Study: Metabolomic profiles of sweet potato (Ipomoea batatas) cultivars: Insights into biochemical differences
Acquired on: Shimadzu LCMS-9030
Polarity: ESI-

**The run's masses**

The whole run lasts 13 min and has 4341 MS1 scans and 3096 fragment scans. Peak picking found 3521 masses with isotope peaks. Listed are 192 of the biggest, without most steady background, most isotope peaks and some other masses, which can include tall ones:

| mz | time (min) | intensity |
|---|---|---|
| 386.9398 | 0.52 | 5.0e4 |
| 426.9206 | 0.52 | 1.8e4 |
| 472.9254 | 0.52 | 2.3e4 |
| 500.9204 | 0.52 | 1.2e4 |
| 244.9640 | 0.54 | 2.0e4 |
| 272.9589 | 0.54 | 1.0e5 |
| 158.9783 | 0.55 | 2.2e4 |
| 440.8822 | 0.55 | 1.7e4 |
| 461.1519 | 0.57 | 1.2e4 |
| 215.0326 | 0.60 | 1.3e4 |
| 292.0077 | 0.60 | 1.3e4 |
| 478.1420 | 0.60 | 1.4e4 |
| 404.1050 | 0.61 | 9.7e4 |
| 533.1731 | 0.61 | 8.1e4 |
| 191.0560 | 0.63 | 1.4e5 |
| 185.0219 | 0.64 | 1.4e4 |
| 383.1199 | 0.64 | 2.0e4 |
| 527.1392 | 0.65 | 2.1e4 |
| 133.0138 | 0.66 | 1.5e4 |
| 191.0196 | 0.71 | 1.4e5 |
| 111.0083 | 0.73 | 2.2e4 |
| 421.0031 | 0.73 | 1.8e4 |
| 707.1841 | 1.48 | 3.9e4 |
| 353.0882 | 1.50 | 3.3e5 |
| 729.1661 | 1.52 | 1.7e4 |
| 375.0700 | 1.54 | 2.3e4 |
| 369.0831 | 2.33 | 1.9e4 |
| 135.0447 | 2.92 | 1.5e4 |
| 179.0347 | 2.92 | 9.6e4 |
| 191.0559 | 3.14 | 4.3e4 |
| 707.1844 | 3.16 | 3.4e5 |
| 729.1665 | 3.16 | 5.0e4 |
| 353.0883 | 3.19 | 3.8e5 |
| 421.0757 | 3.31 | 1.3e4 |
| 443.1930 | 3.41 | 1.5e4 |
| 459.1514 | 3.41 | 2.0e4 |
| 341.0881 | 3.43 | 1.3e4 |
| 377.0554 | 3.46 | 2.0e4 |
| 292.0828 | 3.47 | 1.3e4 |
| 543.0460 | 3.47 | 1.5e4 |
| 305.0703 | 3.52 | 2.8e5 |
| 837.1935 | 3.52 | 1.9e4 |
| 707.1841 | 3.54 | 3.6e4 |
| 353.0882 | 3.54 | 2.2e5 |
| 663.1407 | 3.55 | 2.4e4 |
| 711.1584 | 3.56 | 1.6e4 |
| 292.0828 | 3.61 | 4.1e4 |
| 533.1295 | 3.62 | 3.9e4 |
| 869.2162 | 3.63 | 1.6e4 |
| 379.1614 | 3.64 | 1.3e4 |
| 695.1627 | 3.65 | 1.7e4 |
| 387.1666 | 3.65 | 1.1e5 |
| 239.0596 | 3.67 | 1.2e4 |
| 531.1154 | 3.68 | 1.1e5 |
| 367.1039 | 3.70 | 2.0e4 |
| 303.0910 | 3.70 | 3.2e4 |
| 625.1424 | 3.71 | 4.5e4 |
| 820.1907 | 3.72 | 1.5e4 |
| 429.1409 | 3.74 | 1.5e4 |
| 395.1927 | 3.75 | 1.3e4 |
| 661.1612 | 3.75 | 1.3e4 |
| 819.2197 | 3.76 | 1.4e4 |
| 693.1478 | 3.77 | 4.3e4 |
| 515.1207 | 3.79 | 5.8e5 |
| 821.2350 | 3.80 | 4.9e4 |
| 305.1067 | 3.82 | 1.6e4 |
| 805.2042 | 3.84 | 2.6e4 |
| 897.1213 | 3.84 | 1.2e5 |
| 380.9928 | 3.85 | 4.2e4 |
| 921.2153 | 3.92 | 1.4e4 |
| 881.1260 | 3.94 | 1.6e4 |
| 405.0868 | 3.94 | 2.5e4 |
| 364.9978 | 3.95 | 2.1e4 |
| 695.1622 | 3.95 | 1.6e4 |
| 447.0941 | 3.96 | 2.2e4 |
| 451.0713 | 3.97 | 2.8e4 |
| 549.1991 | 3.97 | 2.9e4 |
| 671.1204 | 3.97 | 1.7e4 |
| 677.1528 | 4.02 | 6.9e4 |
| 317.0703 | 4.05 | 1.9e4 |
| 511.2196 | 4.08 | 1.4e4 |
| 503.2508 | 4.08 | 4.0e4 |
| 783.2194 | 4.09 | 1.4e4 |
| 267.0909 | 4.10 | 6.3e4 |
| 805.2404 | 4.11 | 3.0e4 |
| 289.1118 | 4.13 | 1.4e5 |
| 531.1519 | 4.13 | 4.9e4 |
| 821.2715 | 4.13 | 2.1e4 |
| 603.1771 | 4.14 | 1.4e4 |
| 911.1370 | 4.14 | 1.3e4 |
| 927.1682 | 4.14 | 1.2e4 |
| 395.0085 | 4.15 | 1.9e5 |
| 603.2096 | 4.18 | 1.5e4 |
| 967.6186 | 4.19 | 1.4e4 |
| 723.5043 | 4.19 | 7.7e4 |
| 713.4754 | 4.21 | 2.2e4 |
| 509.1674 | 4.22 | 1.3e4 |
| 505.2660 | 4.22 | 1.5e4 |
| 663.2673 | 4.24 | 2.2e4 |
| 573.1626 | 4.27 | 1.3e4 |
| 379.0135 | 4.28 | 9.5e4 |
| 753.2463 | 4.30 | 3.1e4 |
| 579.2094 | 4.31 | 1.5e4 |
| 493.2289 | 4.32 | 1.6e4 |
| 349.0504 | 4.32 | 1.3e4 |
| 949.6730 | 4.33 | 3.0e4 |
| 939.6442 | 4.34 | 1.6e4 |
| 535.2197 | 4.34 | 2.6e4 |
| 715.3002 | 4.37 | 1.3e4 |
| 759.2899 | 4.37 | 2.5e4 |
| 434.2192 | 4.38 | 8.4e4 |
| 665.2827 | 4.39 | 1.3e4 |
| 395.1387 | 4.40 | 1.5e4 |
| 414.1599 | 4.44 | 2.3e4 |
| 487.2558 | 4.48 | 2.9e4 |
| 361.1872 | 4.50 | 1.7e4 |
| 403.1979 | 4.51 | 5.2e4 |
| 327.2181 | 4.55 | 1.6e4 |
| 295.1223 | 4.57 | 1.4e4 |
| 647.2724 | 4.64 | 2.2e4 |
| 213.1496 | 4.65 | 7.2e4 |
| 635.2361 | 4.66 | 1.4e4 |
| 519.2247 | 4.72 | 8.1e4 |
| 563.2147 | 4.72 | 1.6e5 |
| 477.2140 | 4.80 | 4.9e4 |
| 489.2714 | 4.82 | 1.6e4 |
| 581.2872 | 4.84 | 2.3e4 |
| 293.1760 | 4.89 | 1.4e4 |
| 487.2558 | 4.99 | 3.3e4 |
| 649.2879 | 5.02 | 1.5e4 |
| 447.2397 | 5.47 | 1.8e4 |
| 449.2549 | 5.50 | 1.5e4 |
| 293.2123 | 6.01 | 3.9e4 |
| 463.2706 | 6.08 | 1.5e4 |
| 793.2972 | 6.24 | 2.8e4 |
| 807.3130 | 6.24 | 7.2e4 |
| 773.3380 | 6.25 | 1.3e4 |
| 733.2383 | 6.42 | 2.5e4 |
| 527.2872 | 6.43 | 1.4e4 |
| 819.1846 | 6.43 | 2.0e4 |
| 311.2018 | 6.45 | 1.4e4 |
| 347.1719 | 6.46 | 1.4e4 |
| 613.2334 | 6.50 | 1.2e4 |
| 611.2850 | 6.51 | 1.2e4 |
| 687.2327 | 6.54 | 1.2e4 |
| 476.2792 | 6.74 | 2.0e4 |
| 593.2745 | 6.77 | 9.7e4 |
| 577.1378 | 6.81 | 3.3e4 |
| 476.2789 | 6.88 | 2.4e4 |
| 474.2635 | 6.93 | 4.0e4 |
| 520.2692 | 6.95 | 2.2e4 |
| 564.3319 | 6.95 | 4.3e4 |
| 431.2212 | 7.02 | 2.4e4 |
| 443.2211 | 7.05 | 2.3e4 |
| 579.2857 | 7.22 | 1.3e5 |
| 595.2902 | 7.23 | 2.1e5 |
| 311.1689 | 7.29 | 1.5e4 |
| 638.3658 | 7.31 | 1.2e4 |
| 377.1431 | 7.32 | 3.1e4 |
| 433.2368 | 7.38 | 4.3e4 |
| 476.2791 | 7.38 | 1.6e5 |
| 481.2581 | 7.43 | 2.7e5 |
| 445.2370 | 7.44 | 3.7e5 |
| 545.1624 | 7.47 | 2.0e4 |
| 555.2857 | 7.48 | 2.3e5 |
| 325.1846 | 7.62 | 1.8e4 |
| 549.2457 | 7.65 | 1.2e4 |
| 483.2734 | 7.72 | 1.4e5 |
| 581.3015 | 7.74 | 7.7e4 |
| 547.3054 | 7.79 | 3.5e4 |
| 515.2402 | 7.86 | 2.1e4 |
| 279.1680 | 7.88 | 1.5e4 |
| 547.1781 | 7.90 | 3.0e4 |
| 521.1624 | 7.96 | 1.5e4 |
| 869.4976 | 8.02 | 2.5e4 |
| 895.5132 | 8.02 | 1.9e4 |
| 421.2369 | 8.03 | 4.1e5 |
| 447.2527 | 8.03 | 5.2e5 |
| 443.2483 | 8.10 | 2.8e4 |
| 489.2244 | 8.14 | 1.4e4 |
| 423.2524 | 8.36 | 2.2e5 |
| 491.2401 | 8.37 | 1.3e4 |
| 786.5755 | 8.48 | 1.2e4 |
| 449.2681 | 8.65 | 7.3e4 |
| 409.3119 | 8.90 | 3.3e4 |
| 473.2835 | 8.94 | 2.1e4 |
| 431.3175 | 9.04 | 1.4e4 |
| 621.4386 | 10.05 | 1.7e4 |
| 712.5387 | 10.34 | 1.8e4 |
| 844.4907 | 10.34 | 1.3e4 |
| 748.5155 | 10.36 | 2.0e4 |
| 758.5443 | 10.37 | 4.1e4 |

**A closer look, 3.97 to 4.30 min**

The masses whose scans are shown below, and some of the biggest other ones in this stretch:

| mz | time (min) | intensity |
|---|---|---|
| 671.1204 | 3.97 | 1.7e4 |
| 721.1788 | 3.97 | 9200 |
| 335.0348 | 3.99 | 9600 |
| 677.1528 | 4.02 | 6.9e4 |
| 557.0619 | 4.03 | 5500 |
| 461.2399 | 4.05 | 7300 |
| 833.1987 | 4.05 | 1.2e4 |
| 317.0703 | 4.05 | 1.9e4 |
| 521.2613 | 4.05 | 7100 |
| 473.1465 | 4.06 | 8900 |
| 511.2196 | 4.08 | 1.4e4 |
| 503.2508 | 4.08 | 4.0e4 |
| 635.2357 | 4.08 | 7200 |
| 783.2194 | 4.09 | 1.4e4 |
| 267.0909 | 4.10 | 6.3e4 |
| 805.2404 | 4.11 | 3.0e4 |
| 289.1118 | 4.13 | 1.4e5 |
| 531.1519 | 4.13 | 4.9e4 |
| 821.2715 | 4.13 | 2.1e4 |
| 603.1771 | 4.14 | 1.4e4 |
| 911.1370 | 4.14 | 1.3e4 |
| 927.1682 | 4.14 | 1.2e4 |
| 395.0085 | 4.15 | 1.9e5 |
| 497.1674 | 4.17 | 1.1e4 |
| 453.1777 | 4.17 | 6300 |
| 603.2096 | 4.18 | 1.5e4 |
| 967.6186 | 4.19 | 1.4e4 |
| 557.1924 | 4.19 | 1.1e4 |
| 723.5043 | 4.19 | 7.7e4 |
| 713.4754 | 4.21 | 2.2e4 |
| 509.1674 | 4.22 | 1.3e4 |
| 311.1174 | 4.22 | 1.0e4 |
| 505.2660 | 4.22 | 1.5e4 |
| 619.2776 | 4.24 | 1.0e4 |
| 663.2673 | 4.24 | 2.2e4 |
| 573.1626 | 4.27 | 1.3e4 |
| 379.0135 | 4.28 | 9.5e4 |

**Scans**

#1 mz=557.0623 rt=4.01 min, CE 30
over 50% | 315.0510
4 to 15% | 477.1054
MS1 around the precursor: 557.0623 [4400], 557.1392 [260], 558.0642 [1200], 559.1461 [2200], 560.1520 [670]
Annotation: C22H21O15S-; most likely C22H22O15S as [M-H]-. No structure assigned. Confidence 0.99.
Annotated peaks: 477.1054 = C22H21O12-; 315.0510 = C16H11O7-

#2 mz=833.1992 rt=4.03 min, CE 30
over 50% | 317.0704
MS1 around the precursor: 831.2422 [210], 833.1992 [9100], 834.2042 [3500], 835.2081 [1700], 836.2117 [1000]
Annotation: Ion formula probably C34H41O24-. This scan alone may not settle the call.

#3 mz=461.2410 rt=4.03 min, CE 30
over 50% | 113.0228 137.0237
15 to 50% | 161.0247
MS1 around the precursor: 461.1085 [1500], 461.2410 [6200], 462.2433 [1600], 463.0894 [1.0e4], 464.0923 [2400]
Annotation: Ion formula probably C22H37O10-. Another ion of the same compound would help confirm this. Confidence 0.56.
Annotated peaks: 161.0247 = C9H5O3-; 137.0237 = C7H5O3-

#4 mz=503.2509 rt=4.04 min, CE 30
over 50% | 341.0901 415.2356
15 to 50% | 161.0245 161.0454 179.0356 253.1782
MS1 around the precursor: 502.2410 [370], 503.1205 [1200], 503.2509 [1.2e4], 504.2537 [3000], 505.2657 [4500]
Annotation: Ion formula probably C24H39O11-. This scan alone may not settle the call.

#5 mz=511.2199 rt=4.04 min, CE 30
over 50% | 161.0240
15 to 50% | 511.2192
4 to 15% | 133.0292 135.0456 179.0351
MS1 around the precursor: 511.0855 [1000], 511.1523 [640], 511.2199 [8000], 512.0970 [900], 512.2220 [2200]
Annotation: C25H35O11-; most likely C25H36O11 as [M-H]-. No structure assigned. Confidence 0.99.
Annotated peaks: 511.2192 = C25H35O11- (precursor); 179.0351 = C9H7O4-; 161.0240 = C9H5O3-; 135.0456 = C8H7O2-; 133.0292 = C8H5O2-

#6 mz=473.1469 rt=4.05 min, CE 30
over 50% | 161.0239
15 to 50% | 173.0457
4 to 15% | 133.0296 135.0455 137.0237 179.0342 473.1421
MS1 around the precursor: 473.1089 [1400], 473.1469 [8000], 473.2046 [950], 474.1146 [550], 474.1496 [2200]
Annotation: C24H25O10-; most likely C24H26O10 as [M-H]-. No structure assigned. Confidence 0.99.
Annotated peaks: 473.1421 = C24H25O10- (precursor); 179.0342 = C9H7O4-; 173.0457 = C7H9O5-; 161.0239 = C9H5O3-; 137.0237 = C7H5O3-; 135.0455 = C8H7O2-; 133.0296 = C8H5O2-

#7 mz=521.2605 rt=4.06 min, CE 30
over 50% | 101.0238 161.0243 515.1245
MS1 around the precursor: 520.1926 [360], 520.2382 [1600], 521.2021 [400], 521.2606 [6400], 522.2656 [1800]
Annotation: Composition C24H41O12-; not identified further. This scan alone may not settle the call. Confidence 0.93.
Annotated peaks: 161.0243 = C9H5O3-; 101.0238 = C4H5O3-

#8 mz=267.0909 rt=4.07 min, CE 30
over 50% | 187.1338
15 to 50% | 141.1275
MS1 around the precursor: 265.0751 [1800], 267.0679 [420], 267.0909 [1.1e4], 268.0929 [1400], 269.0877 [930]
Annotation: C10H19O6S-; most likely C10H20O6S as [M-H]-. No structure assigned. Confidence 0.74.
Annotated peaks: 187.1338 = C10H19O3-; 141.1275 = C9H17O-

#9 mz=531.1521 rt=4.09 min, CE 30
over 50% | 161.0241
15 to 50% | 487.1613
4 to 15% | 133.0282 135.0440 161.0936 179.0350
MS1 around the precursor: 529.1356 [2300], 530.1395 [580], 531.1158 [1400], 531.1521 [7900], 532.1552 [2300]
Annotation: C26H27O12-; most likely C26H28O12 as [M-H]-. No structure assigned. Confidence 0.99.
Annotated peaks: 487.1613 = C25H27O10-; 179.0350 = C9H7O4-; 161.0241 = C9H5O3-

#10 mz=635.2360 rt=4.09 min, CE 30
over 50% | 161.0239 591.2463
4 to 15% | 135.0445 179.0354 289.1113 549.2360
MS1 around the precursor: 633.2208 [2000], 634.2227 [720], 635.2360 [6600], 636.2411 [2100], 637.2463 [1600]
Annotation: C31H39O14-; most likely C31H40O14 as [M-H]-. No structure assigned. Confidence 0.97.
Annotated peaks: 591.2463 = C30H39O12-; 549.2360 = C28H37O11-; 179.0354 = C9H7O4-; 161.0239 = C9H5O3-; 135.0445 = C8H7O2-

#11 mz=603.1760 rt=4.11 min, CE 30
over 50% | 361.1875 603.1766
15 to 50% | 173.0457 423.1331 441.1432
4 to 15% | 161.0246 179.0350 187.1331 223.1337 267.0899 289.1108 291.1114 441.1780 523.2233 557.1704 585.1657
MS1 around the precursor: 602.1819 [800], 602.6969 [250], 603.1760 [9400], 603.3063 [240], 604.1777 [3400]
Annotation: Ion formula probably C26H35O14S-. Confidence 0.83.
Annotated peaks: 603.1766 = C26H35O14S- (precursor); 585.1657 = C26H33O13S-; 557.1704 = C25H33O12S-; 441.1432 = C17H29O11S-; 423.1331 = C17H27O10S-; 361.1875 = C17H29O8-; 289.1108 = C13H21O5S-; 267.0899 = C10H19O6S-; 223.1337 = C13H19O3-; 187.1331 = C10H19O3-; 179.0350 = C9H7O4-; 173.0457 = C7H9O5-; 161.0246 = C9H5O3-

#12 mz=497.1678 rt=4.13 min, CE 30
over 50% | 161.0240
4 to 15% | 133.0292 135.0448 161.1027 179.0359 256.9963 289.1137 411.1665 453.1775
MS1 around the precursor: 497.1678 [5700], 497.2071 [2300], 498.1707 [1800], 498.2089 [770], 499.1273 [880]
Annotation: Composition C23H29O12-; not identified further. Confidence 0.98.
Annotated peaks: 453.1775 = C22H29O10-; 411.1665 = C20H27O9-; 289.1137 = C9H21O10-; 161.0240 = C9H5O3-; 135.0448 = C8H7O2-; 133.0292 = C8H5O2-

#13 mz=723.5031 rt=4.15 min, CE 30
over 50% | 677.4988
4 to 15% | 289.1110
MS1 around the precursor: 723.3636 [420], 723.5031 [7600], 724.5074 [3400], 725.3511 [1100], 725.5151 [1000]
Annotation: Formula: undetermined. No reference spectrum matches.

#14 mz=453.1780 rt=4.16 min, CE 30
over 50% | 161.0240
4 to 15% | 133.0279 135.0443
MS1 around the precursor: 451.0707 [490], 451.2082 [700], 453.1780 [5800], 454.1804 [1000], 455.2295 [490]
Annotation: Appears at about the same time as scan 12, which has this ion among its fragments, so it may be a piece broken off in the ion source. Without that clue: C22H29O10-; most likely C22H30O10 as [M-H]-. No structure assigned. Confidence 0.94.
Annotated peaks: 161.0240 = C9H5O3-; 135.0443 = C8H7O2-

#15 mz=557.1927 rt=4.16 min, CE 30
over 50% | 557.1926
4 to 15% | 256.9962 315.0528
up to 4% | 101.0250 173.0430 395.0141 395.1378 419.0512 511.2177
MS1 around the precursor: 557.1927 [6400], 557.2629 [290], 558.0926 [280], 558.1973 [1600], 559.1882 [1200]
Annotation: Mass differences fit C6H10O5 to 395.1378. Small ions: 101.0250 C4H5O3-. Formula: undetermined. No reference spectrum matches.

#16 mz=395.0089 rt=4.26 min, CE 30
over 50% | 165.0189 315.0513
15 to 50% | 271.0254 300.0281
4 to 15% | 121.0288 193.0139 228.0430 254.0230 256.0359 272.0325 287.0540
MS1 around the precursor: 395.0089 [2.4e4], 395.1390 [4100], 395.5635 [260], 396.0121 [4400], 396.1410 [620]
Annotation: C16H11O10S-; most likely C16H12O10S as [M-H]-. No structure assigned. Confidence 0.99. Likely class: Flavonoids.
Ranked candidates for C16H12O10S [M-H]-: Rhamnetin 3-O-sulfate, COc1cc(O)c2c(=O)c(OS(=O)(=O)O)c(-c3ccc(O)c(O)c3)oc2c1 (0.07); COc1cc(O)c2c(=O)c(O)c(-c3ccc(O)c(OS(=O)(=O)O)c3)oc2c1 (in silico) (0.07); other (0.86)
Annotated peaks: 315.0513 = C16H11O7-; 300.0281 = C15H8O7-•; 193.0139 = C9H5O5-; 165.0189 = C8H5O4-; 121.0288 = C7H5O2-

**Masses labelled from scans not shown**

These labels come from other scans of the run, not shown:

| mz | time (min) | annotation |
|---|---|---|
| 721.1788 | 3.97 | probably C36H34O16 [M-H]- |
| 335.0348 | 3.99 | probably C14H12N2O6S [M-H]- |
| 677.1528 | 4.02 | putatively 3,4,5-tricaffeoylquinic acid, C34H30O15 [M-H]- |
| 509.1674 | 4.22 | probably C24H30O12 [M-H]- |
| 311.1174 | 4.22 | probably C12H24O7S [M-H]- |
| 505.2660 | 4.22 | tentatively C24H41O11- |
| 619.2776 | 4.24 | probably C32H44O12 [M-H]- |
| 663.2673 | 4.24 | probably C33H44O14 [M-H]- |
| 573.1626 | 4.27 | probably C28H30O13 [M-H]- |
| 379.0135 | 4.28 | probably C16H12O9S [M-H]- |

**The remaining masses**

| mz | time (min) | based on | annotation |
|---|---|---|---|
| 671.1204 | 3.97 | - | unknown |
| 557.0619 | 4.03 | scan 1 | probably C22H22O15S [M-H]- |
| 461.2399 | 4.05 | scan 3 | tentatively C22H37O10- |
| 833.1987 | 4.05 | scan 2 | tentatively C34H41O24- |
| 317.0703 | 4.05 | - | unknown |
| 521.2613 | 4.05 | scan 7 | probably C24H41O12- |
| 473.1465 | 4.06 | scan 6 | probably C24H26O10 [M-H]- |
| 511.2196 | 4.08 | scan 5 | probably C25H36O11 [M-H]- |
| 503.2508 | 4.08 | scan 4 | tentatively C24H39O11- |
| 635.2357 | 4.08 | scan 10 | probably C31H40O14 [M-H]- |
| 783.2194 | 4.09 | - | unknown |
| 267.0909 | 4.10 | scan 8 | probably C10H20O6S [M-H]- |
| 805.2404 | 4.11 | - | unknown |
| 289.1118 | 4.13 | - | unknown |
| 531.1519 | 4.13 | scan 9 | probably C26H28O12 [M-H]- |
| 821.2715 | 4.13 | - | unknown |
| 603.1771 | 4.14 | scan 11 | tentatively C26H35O14S- |
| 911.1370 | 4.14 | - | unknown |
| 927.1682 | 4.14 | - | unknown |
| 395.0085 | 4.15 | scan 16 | probably C16H12O10S [M-H]- |
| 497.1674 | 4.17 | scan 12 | C23H29O12- |
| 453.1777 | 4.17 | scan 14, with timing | C22H29O10-, probably an in-source fragment of the molecule that gives 497.1674 (C23H29O12-) |
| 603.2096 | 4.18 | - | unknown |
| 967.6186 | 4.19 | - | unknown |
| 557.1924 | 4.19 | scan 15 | unknown |
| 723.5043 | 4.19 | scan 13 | unknown |
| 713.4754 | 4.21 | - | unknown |